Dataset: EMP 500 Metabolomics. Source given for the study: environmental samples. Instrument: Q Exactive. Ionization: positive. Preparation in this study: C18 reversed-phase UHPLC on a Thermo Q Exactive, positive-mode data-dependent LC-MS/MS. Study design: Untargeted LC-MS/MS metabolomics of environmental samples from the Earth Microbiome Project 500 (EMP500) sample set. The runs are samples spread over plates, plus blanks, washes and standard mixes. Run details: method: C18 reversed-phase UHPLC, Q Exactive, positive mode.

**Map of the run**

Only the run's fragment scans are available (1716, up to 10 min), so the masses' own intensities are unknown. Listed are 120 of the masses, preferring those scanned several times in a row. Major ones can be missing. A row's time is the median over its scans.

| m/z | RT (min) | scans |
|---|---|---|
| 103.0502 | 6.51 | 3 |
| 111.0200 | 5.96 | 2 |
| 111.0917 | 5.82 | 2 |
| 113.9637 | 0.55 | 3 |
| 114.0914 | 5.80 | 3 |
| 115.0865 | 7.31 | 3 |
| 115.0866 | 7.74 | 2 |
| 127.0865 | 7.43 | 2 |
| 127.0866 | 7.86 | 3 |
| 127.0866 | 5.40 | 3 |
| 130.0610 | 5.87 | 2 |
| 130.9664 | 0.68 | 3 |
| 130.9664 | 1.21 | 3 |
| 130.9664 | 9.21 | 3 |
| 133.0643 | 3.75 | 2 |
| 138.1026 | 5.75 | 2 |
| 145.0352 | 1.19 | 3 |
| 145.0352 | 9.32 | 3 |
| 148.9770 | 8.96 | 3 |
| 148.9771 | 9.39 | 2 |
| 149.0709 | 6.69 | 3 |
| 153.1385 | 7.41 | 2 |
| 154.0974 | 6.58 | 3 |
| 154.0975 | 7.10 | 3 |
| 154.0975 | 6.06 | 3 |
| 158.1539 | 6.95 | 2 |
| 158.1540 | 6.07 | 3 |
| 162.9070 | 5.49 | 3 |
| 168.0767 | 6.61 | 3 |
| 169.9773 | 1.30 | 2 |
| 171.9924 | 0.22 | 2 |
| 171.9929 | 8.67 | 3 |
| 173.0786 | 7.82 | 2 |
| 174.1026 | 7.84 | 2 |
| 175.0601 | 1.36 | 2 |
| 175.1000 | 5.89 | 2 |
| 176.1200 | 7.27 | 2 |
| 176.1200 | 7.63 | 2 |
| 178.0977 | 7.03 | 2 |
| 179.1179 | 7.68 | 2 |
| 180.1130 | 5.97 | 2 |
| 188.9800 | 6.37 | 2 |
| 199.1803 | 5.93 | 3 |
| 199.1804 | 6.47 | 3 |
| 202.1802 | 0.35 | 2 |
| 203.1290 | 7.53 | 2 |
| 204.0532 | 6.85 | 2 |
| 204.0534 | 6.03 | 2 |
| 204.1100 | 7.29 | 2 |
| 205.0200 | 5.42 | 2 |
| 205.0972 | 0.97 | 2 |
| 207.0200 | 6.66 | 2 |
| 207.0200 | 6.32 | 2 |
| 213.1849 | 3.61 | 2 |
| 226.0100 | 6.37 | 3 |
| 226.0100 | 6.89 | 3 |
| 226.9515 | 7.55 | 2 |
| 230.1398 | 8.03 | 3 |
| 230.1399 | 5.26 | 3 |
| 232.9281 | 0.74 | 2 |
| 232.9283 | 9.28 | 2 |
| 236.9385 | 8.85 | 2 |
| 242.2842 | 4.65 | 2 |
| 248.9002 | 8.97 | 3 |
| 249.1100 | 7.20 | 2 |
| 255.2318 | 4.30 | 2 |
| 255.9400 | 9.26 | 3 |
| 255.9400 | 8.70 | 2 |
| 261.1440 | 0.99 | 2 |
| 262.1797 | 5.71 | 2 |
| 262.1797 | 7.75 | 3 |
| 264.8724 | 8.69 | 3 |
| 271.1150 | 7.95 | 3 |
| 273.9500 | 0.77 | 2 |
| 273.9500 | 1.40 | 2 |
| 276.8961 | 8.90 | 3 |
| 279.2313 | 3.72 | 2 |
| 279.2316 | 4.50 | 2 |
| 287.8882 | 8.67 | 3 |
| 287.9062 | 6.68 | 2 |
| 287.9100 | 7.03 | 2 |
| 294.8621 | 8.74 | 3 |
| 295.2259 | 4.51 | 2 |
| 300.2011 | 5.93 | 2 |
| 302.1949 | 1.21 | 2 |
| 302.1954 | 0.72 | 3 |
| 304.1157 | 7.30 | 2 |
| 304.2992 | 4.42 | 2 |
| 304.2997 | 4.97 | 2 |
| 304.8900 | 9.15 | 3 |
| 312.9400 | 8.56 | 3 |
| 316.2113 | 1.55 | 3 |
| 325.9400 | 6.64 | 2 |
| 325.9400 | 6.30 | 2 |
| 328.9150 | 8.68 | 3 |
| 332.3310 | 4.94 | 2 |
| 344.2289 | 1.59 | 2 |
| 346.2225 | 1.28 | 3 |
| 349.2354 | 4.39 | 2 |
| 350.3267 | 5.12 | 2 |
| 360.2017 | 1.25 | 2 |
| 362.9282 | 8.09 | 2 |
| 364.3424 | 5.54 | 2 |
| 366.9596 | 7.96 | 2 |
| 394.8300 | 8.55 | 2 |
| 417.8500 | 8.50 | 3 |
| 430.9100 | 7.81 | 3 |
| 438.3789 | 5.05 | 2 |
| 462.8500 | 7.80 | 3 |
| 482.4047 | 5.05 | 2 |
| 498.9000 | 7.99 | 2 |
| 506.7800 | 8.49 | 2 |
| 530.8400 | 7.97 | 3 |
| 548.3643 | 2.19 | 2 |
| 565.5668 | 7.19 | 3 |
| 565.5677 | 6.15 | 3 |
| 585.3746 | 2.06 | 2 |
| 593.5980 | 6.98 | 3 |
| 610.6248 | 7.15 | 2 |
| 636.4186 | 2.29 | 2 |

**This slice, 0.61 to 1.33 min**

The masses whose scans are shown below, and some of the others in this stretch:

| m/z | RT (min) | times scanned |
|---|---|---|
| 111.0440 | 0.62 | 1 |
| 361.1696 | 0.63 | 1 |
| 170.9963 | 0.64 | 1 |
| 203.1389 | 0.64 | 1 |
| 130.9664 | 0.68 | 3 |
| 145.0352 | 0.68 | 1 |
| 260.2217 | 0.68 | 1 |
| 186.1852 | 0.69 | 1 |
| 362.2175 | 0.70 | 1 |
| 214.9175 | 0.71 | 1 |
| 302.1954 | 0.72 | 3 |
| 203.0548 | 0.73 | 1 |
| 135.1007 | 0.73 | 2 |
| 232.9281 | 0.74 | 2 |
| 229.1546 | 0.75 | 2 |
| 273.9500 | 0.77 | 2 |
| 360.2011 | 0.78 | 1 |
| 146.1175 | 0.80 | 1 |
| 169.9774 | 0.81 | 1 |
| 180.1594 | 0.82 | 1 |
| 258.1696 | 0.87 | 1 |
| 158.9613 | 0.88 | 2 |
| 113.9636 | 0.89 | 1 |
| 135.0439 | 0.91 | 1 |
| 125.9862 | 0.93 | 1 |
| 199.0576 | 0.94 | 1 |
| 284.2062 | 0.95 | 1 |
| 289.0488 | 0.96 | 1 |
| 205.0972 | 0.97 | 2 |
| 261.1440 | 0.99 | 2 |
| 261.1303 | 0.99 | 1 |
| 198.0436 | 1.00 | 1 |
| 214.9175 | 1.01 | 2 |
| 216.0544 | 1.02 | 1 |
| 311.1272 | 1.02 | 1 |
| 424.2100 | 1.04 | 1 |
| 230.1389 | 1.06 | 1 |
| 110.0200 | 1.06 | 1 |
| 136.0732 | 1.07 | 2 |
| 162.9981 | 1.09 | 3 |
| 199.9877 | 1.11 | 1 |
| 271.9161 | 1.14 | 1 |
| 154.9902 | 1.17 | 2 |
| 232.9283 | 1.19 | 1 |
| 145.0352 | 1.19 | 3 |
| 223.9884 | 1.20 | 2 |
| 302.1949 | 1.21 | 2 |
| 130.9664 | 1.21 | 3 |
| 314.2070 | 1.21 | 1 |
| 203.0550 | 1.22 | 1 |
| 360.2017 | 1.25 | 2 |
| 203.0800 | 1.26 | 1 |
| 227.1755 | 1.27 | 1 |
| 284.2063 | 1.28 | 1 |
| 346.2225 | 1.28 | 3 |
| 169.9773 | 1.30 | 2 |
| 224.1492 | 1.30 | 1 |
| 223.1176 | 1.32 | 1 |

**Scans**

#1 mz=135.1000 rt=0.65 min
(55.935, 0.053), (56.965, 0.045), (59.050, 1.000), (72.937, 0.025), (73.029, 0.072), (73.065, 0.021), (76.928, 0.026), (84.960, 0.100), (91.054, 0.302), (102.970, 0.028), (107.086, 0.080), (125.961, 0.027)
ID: Small ions: 59.050 C3H7O+.

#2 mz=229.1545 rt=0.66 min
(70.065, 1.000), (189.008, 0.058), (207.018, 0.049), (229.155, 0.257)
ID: Likely formula C11H20N2O3 ([M+H]+, ion C11H21N2O3+). Confidence 0.88.
Annotated peaks: 70.065 C4H8N+; 229.155 C11H21N2O3+ precursor
Possible structures for C11H20N2O3 [M+H]+ (probability): 0.11 Pro-ile, CCC(C)C(NC(=O)C1CCCN1)C(=O)O; 0.89 something else

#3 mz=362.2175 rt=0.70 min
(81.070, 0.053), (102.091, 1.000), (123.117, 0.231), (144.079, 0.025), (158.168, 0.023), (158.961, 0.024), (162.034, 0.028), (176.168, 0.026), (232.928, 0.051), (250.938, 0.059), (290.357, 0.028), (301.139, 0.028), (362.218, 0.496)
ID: Ion formula probably C17H32NO7+. A better scan would help confirm this. Confidence 0.73.
Annotated peaks: 81.070 C6H9+; 102.091 C5H12NO+; 123.117 C9H15+; 362.218 C17H32NO7+ precursor

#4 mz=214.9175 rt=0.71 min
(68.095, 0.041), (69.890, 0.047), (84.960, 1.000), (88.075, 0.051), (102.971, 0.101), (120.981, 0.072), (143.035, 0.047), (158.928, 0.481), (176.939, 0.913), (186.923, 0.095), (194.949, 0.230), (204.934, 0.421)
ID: Likely inorganic or metal-containing ion. Confidence 0.80.

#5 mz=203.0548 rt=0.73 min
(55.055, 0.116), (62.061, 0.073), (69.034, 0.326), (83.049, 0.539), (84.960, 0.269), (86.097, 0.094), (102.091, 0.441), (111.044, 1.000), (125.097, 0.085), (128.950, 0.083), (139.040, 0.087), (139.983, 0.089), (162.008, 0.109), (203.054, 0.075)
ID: Ion formula probably C8H11O6+. Confidence 0.83.
Annotated peaks: 55.055 C4H7+; 69.034 C4H5O+; 83.049 C5H7O+; 111.044 C6H7O2+ loss of C2H4O4; 139.040 C7H7O3+ loss of CH2O2 + H2O; 203.054 C8H11O6+ precursor
Possible structures for C8H10O6 [M+H]+ (probability): 0.19 diformyl hexanedioate, O=COC(=O)CCCCC(=O)OC=O; 0.06 O=COC1COC2C(OC=O)COC12 (in silico); 0.75 something else

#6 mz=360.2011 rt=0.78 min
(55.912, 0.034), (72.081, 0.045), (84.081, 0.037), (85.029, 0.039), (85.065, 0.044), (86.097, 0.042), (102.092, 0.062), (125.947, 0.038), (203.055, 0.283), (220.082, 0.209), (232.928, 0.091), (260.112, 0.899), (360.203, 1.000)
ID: Likely formula C17H29NO7 ([M+H]+, ion C17H30NO7+). A better scan would help confirm this. Confidence 0.84.
Annotated peaks: 72.081 C4H10N+; 84.081 C5H10N+; 85.029 C4H5O2+; 85.065 C5H9O+; 86.097 C5H12N+; 102.092 C5H12NO+; 203.055 C8H11O6+; 220.082 C8H14NO6+; 260.112 C11H18NO6+; 360.203 C17H30NO7+ precursor
Possible structures for C17H29NO7 [M+H]+ (probability): 0.11 CC1(C)CC(OC(=O)CC(CC(=O)O)C(=O)O)CC(C)(C)N1CCO (in silico); 0.89 something else

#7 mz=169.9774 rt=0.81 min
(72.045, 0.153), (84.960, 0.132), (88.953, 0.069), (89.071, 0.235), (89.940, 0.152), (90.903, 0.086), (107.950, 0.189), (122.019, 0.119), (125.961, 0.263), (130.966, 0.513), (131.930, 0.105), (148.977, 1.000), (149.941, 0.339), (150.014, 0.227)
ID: Likely inorganic or metal-containing ion. Confidence 0.80.

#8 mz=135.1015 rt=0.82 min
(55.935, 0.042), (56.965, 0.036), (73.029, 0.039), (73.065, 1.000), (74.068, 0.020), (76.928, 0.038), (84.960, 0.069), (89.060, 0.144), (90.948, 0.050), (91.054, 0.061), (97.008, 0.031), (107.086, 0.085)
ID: [M+H]+ of C6H14O3; best candidate, uncertain: 2-(2-Ethoxyethoxy)ethanol, CCOCCOCCO. Confidence 0.56. Class: Organooxygen compounds. A better scan would help confirm this.
Annotated peaks: 73.065 C4H9O+ loss of C2H6O2; 89.060 C4H9O2+ loss of C2H6O
Possible structures for C6H14O3 [M+H]+ (probability): 0.56 2-(2-Ethoxyethoxy)ethanol, CCOCCOCCO; 0.44 something else

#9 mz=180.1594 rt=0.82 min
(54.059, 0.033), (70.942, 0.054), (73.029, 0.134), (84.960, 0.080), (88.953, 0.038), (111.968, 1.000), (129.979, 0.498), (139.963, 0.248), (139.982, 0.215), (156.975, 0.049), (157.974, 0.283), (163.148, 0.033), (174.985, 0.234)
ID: Likely inorganic or metal-containing ion. Confidence 0.80.

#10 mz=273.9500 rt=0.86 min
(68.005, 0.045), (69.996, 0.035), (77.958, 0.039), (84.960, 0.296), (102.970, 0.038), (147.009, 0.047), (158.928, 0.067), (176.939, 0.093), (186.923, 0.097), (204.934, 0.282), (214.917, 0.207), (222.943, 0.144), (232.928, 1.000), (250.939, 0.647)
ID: Likely inorganic or metal-containing ion. Confidence 0.80.

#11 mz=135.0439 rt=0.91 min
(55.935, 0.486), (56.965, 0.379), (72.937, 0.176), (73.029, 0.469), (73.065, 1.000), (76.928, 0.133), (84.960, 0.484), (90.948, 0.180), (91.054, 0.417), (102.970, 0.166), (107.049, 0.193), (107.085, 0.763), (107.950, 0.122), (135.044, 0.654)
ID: Ion formula probably C8H7O2+. Much of the strong signal is not assigned to this ion.

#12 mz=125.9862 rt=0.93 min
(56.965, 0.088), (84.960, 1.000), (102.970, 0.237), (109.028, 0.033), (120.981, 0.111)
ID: Likely calcium adduct ion: CaC3H4NO2+. Confidence 0.65.

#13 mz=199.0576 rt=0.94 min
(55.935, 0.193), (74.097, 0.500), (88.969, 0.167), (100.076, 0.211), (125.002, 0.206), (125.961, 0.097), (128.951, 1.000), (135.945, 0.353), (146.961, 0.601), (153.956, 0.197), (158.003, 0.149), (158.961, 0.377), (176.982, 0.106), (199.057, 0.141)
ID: Ion formula probably C7H12NaO5+. Another ion of the same compound would help confirm this. Much of the strong signal is not assigned to this ion.

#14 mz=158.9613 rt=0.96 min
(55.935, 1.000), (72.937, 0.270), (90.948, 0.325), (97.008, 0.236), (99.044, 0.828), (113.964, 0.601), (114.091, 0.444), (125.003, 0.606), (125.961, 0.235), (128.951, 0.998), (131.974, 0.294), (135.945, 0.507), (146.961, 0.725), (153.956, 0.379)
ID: Likely salt cluster ion. Confidence 0.80.

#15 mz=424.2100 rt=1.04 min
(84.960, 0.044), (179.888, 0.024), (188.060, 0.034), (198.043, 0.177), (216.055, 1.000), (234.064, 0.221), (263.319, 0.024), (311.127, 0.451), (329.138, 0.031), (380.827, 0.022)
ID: Ion formula probably C20H30N3O7+. A better scan would help confirm this. Confidence 0.71.
Annotated peaks: 198.043 C11H6N2O2+•; 234.064 C11H10N2O4+•; 311.127 C19H19O4+
Possible structures for C20H29N3O7 [M+H]+ (probability): 0.27 Ile-Tyr-Glu, CCC(C)C(N)C(=O)NC(Cc1ccc(O)cc1)C(=O)NC(CCC(=O)O)C(=O)O; 0.05 Leu-Tyr-Glu, CC(C)CC(N)C(=O)NC(Cc1ccc(O)cc1)C(=O)NC(CCC(=O)O)C(=O)O; 0.68 something else

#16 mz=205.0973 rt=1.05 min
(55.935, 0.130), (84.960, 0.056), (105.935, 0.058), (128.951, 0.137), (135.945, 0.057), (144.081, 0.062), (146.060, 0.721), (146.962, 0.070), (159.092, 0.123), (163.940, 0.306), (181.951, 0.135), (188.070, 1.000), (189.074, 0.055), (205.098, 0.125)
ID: [M+H]+ of C11H12N2O2, probably Tryptophan, NC(Cc1c[nH]c2ccccc12)C(=O)O. Confidence 0.81. Class: Indoles and derivatives.
Annotated peaks: 144.081 C10H10N+ loss of CH3NO2; 146.060 C9H8NO+ loss of C2H5NO; 159.092 C10H11N2+ tryptophan immonium; 188.070 C11H10NO2+ loss of NH3; 205.098 C11H13N2O2+ precursor
Possible structures for C11H12N2O2 [M+H]+ (probability): 0.81 Tryptophan, NC(Cc1c[nH]c2ccccc12)C(=O)O; 0.19 something else

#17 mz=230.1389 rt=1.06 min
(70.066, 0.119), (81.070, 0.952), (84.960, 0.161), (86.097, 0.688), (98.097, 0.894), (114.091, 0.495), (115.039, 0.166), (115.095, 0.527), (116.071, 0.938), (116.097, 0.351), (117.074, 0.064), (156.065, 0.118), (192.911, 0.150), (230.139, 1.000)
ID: Likely formula C11H19NO4 ([M+H]+, ion C11H20NO4+). Confidence 0.75.
Annotated peaks: 70.066 C4H8N+; 81.070 C6H9+; 86.097 C5H12N+; 98.097 C6H12N+; 114.091 C6H12NO+; 115.039 C5H7O3+; 116.071 C5H10NO2+; 156.065 C7H10NO3+ loss of C4H10O; 230.139 C11H20NO4+ precursor

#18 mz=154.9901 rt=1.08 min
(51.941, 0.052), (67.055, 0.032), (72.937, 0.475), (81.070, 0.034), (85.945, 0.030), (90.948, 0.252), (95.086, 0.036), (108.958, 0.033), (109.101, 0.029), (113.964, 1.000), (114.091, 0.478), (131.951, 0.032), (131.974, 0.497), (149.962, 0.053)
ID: Likely inorganic or metal-containing ion. Confidence 0.80.

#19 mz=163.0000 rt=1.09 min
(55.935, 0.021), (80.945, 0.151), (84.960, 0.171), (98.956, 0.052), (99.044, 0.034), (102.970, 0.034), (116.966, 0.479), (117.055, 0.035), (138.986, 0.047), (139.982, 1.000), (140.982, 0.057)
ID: Likely inorganic or metal-containing ion. Confidence 0.80.

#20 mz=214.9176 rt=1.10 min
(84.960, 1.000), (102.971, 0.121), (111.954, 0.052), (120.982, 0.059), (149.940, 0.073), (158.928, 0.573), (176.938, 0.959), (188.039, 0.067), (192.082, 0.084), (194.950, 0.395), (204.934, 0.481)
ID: Likely inorganic or metal-containing ion. Confidence 0.80.

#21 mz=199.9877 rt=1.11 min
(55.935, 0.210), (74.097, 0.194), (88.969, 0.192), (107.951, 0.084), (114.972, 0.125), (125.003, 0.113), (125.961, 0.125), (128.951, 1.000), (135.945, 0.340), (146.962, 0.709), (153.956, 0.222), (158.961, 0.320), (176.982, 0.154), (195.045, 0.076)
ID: Likely inorganic or metal-containing ion. Confidence 0.80.

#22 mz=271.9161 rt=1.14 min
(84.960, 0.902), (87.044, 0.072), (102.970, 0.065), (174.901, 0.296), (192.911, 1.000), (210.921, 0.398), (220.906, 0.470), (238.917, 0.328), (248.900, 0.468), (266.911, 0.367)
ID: Likely inorganic or metal-containing ion. Confidence 0.80.

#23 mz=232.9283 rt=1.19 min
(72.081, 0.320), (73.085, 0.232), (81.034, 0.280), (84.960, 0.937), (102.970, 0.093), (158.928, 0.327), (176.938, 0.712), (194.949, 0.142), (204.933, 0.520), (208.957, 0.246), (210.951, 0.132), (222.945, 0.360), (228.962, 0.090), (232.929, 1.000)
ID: Likely inorganic or metal-containing ion. Confidence 0.80.

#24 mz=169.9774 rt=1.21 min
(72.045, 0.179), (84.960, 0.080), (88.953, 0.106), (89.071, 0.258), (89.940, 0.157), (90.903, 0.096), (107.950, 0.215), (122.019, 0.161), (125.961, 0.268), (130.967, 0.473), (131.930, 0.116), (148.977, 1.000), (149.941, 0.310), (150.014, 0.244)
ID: Likely inorganic or metal-containing ion. Confidence 0.80.

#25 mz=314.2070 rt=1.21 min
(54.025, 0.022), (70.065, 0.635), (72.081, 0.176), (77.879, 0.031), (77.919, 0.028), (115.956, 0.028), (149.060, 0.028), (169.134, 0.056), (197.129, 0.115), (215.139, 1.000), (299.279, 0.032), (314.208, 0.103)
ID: Likely formula C15H27N3O4 ([M+H]+, ion C15H28N3O4+). Confidence 0.97.
Annotated peaks: 70.065 C4H8N+; 72.081 C4H10N+; 169.134 C9H17N2O+; 197.129 C10H17N2O2+; 215.139 C10H19N2O3+ loss of C5H9NO; 314.208 C15H28N3O4+ precursor
Possible structures for C15H27N3O4 [M+H]+ (probability): 0.22 Val-Pro-Val, CC(C)C(N)C(=O)N1CCCC1C(=O)NC(C(=O)O)C(C)C; 0.08 Pro-Val-Val, CC(C)C(NC(=O)C(NC(=O)C1CCCN1)C(C)C)C(=O)O; 0.06 Val-Val-Pro, CC(C)C(N)C(=O)NC(C(=O)N1CCCC1C(=O)O)C(C)C; 0.64 something else

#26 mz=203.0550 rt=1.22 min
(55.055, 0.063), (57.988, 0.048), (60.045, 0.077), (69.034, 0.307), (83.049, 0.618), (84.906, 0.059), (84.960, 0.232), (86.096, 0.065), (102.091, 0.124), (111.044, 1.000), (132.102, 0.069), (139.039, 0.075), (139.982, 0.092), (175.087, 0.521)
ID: Likely formula C8H10O6 ([M+H]+, ion C8H11O6+). Confidence 0.74.
Annotated peaks: 55.055 C4H7+; 69.034 C4H5O+; 83.049 C5H7O+; 111.044 C6H7O2+ loss of C2H4O4; 139.039 C7H7O3+ loss of CH2O2 + H2O

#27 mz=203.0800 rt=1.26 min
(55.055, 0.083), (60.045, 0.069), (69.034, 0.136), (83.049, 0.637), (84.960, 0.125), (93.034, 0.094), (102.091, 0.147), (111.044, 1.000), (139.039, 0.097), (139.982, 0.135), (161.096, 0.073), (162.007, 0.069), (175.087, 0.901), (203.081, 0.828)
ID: Ion formula probably C11H11N2O2+. Confidence 0.69.
Annotated peaks: 55.055 C4H7+; 60.045 C2H6NO+; 69.034 C4H5O+; 83.049 C5H7O+; 93.034 C6H5O+; 111.044 C6H7O2+ loss of C5H4N2; 175.087 C10H11N2O+ loss of CO; 203.081 C11H11N2O2+ precursor

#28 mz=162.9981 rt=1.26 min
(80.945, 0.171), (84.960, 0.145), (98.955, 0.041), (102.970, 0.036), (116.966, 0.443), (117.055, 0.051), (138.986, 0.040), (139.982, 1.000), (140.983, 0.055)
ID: Likely inorganic or metal-containing ion. Confidence 0.80.

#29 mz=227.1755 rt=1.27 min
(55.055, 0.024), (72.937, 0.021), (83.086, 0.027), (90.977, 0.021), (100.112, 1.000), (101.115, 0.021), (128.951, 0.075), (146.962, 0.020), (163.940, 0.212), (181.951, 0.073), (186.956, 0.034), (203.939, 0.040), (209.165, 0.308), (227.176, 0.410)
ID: Ion formula probably C12H23N2O2+. Confidence 0.81.
Annotated peaks: 100.112 C6H14N+; 209.165 C12H21N2O+ loss of H2O; 227.176 C12H23N2O2+ precursor
Possible structures for C12H22N2O2 [M+H]+ (probability): 0.42 1,8-diazacyclotetradecane-2,7-dione, O=C1CCCCC(=O)NCCCCCCN1; 0.58 something else

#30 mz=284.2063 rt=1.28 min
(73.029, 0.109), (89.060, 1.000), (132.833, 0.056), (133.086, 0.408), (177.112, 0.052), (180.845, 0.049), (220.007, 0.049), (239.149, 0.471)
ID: Likely formula C12H26O6 ([M+NH4]+, ion C12H30NO6+). Confidence 0.91.
Annotated peaks: 73.029 C3H5O2+; 89.060 C4H9O2+; 133.086 C6H13O3+; 239.149 C10H23O6+ loss of C2H7N
Possible structures for C12H26O6 [M+NH4]+ (probability): 0.54 3,6,9,12,15-Pentaoxaheptadecan-1-ol, CCOCCOCCOCCOCCOCCO; 0.46 something else

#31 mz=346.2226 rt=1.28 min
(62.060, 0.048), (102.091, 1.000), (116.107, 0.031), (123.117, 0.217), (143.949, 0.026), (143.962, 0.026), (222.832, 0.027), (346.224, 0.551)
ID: Likely formula C17H31NO6 ([M+H]+, ion C17H32NO6+). Confidence 0.97.
Annotated peaks: 62.060 C2H8NO+; 102.091 C5H12NO+; 123.117 C9H15+; 346.224 C17H32NO6+ precursor
Possible structures for C17H31NO6 [M+H]+ (probability): 0.16 CC1(C)CC(OC(=O)CCC(=O)OCCO)CC(C)(C)N1CCO (in silico); 0.05 CC1(C)CC(OCCOC(=O)CCC(=O)O)CC(C)(C)N1CCO (in silico); 0.79 something else

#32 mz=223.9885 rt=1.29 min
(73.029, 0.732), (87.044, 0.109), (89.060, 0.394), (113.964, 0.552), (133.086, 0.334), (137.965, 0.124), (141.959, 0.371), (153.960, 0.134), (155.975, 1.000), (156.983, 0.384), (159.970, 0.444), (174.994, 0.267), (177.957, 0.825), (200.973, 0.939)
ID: Likely inorganic or metal-containing ion. Confidence 0.80.

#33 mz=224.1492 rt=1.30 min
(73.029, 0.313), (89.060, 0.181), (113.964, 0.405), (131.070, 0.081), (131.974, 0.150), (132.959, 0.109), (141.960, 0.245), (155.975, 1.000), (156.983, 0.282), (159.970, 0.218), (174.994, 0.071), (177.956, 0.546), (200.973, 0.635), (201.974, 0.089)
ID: Likely inorganic or metal-containing ion. Confidence 0.80.

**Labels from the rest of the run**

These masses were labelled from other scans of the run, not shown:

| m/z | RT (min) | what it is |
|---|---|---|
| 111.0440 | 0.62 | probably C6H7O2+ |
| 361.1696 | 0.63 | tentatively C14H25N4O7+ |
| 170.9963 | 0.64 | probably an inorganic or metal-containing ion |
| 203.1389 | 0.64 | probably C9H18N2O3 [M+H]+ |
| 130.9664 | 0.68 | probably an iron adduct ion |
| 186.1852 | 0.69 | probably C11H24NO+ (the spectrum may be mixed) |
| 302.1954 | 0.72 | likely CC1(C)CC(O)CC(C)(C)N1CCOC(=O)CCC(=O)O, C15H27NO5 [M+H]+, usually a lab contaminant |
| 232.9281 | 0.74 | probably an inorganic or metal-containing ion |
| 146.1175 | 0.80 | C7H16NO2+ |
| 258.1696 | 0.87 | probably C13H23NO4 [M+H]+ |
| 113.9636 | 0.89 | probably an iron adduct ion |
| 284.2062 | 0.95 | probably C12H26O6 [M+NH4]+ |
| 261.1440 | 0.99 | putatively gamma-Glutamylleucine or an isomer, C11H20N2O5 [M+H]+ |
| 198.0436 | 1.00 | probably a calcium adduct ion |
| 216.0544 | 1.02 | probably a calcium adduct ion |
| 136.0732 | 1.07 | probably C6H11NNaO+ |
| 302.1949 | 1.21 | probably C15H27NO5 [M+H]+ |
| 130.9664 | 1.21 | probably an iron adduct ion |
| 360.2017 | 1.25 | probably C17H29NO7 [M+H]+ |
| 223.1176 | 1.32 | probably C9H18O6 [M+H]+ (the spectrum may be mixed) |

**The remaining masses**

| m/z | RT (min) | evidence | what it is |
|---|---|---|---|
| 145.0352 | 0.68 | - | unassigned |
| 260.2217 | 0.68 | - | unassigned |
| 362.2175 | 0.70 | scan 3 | tentatively C17H32NO7+ |
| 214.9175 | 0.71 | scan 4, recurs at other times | probably an inorganic or metal-containing ion (perhaps background, or a peak's tail) |
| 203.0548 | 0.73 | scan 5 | tentatively C8H11O6+ |
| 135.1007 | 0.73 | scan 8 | tentatively 2-(2-Ethoxyethoxy)ethanol, C6H14O3 [M+H]+, usually a lab contaminant |
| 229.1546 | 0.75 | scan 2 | probably C11H20N2O3 [M+H]+ |
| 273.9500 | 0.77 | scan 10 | probably an inorganic or metal-containing ion |
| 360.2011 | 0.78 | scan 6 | probably C17H29NO7 [M+H]+ |
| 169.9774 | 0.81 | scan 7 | probably an inorganic or metal-containing ion |
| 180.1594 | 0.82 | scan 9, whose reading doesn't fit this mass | unassigned |
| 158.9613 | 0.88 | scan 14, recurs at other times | probably a salt cluster ion (perhaps background, or a peak's tail) |
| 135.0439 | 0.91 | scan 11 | tentatively C8H7O2+ (the spectrum may be mixed) |
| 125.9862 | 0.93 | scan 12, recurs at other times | probably a calcium adduct ion (perhaps background, or a peak's tail) |
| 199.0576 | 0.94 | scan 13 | tentatively C7H12NaO5+ (the spectrum may be mixed) |
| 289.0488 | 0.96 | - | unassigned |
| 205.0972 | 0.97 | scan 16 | likely Tryptophan, C11H12N2O2 [M+H]+ |
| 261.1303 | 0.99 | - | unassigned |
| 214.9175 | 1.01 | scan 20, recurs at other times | probably an inorganic or metal-containing ion (perhaps background, or a peak's tail) |
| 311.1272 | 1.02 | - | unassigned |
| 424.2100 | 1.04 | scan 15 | tentatively C20H30N3O7+ |
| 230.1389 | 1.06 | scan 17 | probably C11H19NO4 [M+H]+ |
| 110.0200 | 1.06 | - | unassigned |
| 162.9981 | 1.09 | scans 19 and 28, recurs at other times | probably an inorganic or metal-containing ion (perhaps background, or a peak's tail) |
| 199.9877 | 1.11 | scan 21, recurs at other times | probably an inorganic or metal-containing ion (perhaps background, or a peak's tail) |
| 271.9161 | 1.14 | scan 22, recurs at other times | probably an inorganic or metal-containing ion (perhaps background, or a peak's tail) |
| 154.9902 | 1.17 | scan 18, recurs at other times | probably an inorganic or metal-containing ion (perhaps background, or a peak's tail) |
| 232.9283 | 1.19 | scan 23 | probably an inorganic or metal-containing ion |
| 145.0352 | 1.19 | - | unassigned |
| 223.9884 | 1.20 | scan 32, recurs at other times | probably an inorganic or metal-containing ion (perhaps background, or a peak's tail) |
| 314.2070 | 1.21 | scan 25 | probably C15H27N3O4 [M+H]+ |
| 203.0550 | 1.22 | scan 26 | probably C8H10O6 [M+H]+ |
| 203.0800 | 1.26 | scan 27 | tentatively C11H11N2O2+ |
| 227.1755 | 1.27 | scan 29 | tentatively C12H23N2O2+ |
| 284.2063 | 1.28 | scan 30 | probably C12H26O6 [M+NH4]+, in a PEG-type series, so probably a contaminant |
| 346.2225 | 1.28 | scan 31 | probably C17H31NO6 [M+H]+ |
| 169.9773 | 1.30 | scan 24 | probably an inorganic or metal-containing ion |
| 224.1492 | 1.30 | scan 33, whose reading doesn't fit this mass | unassigned |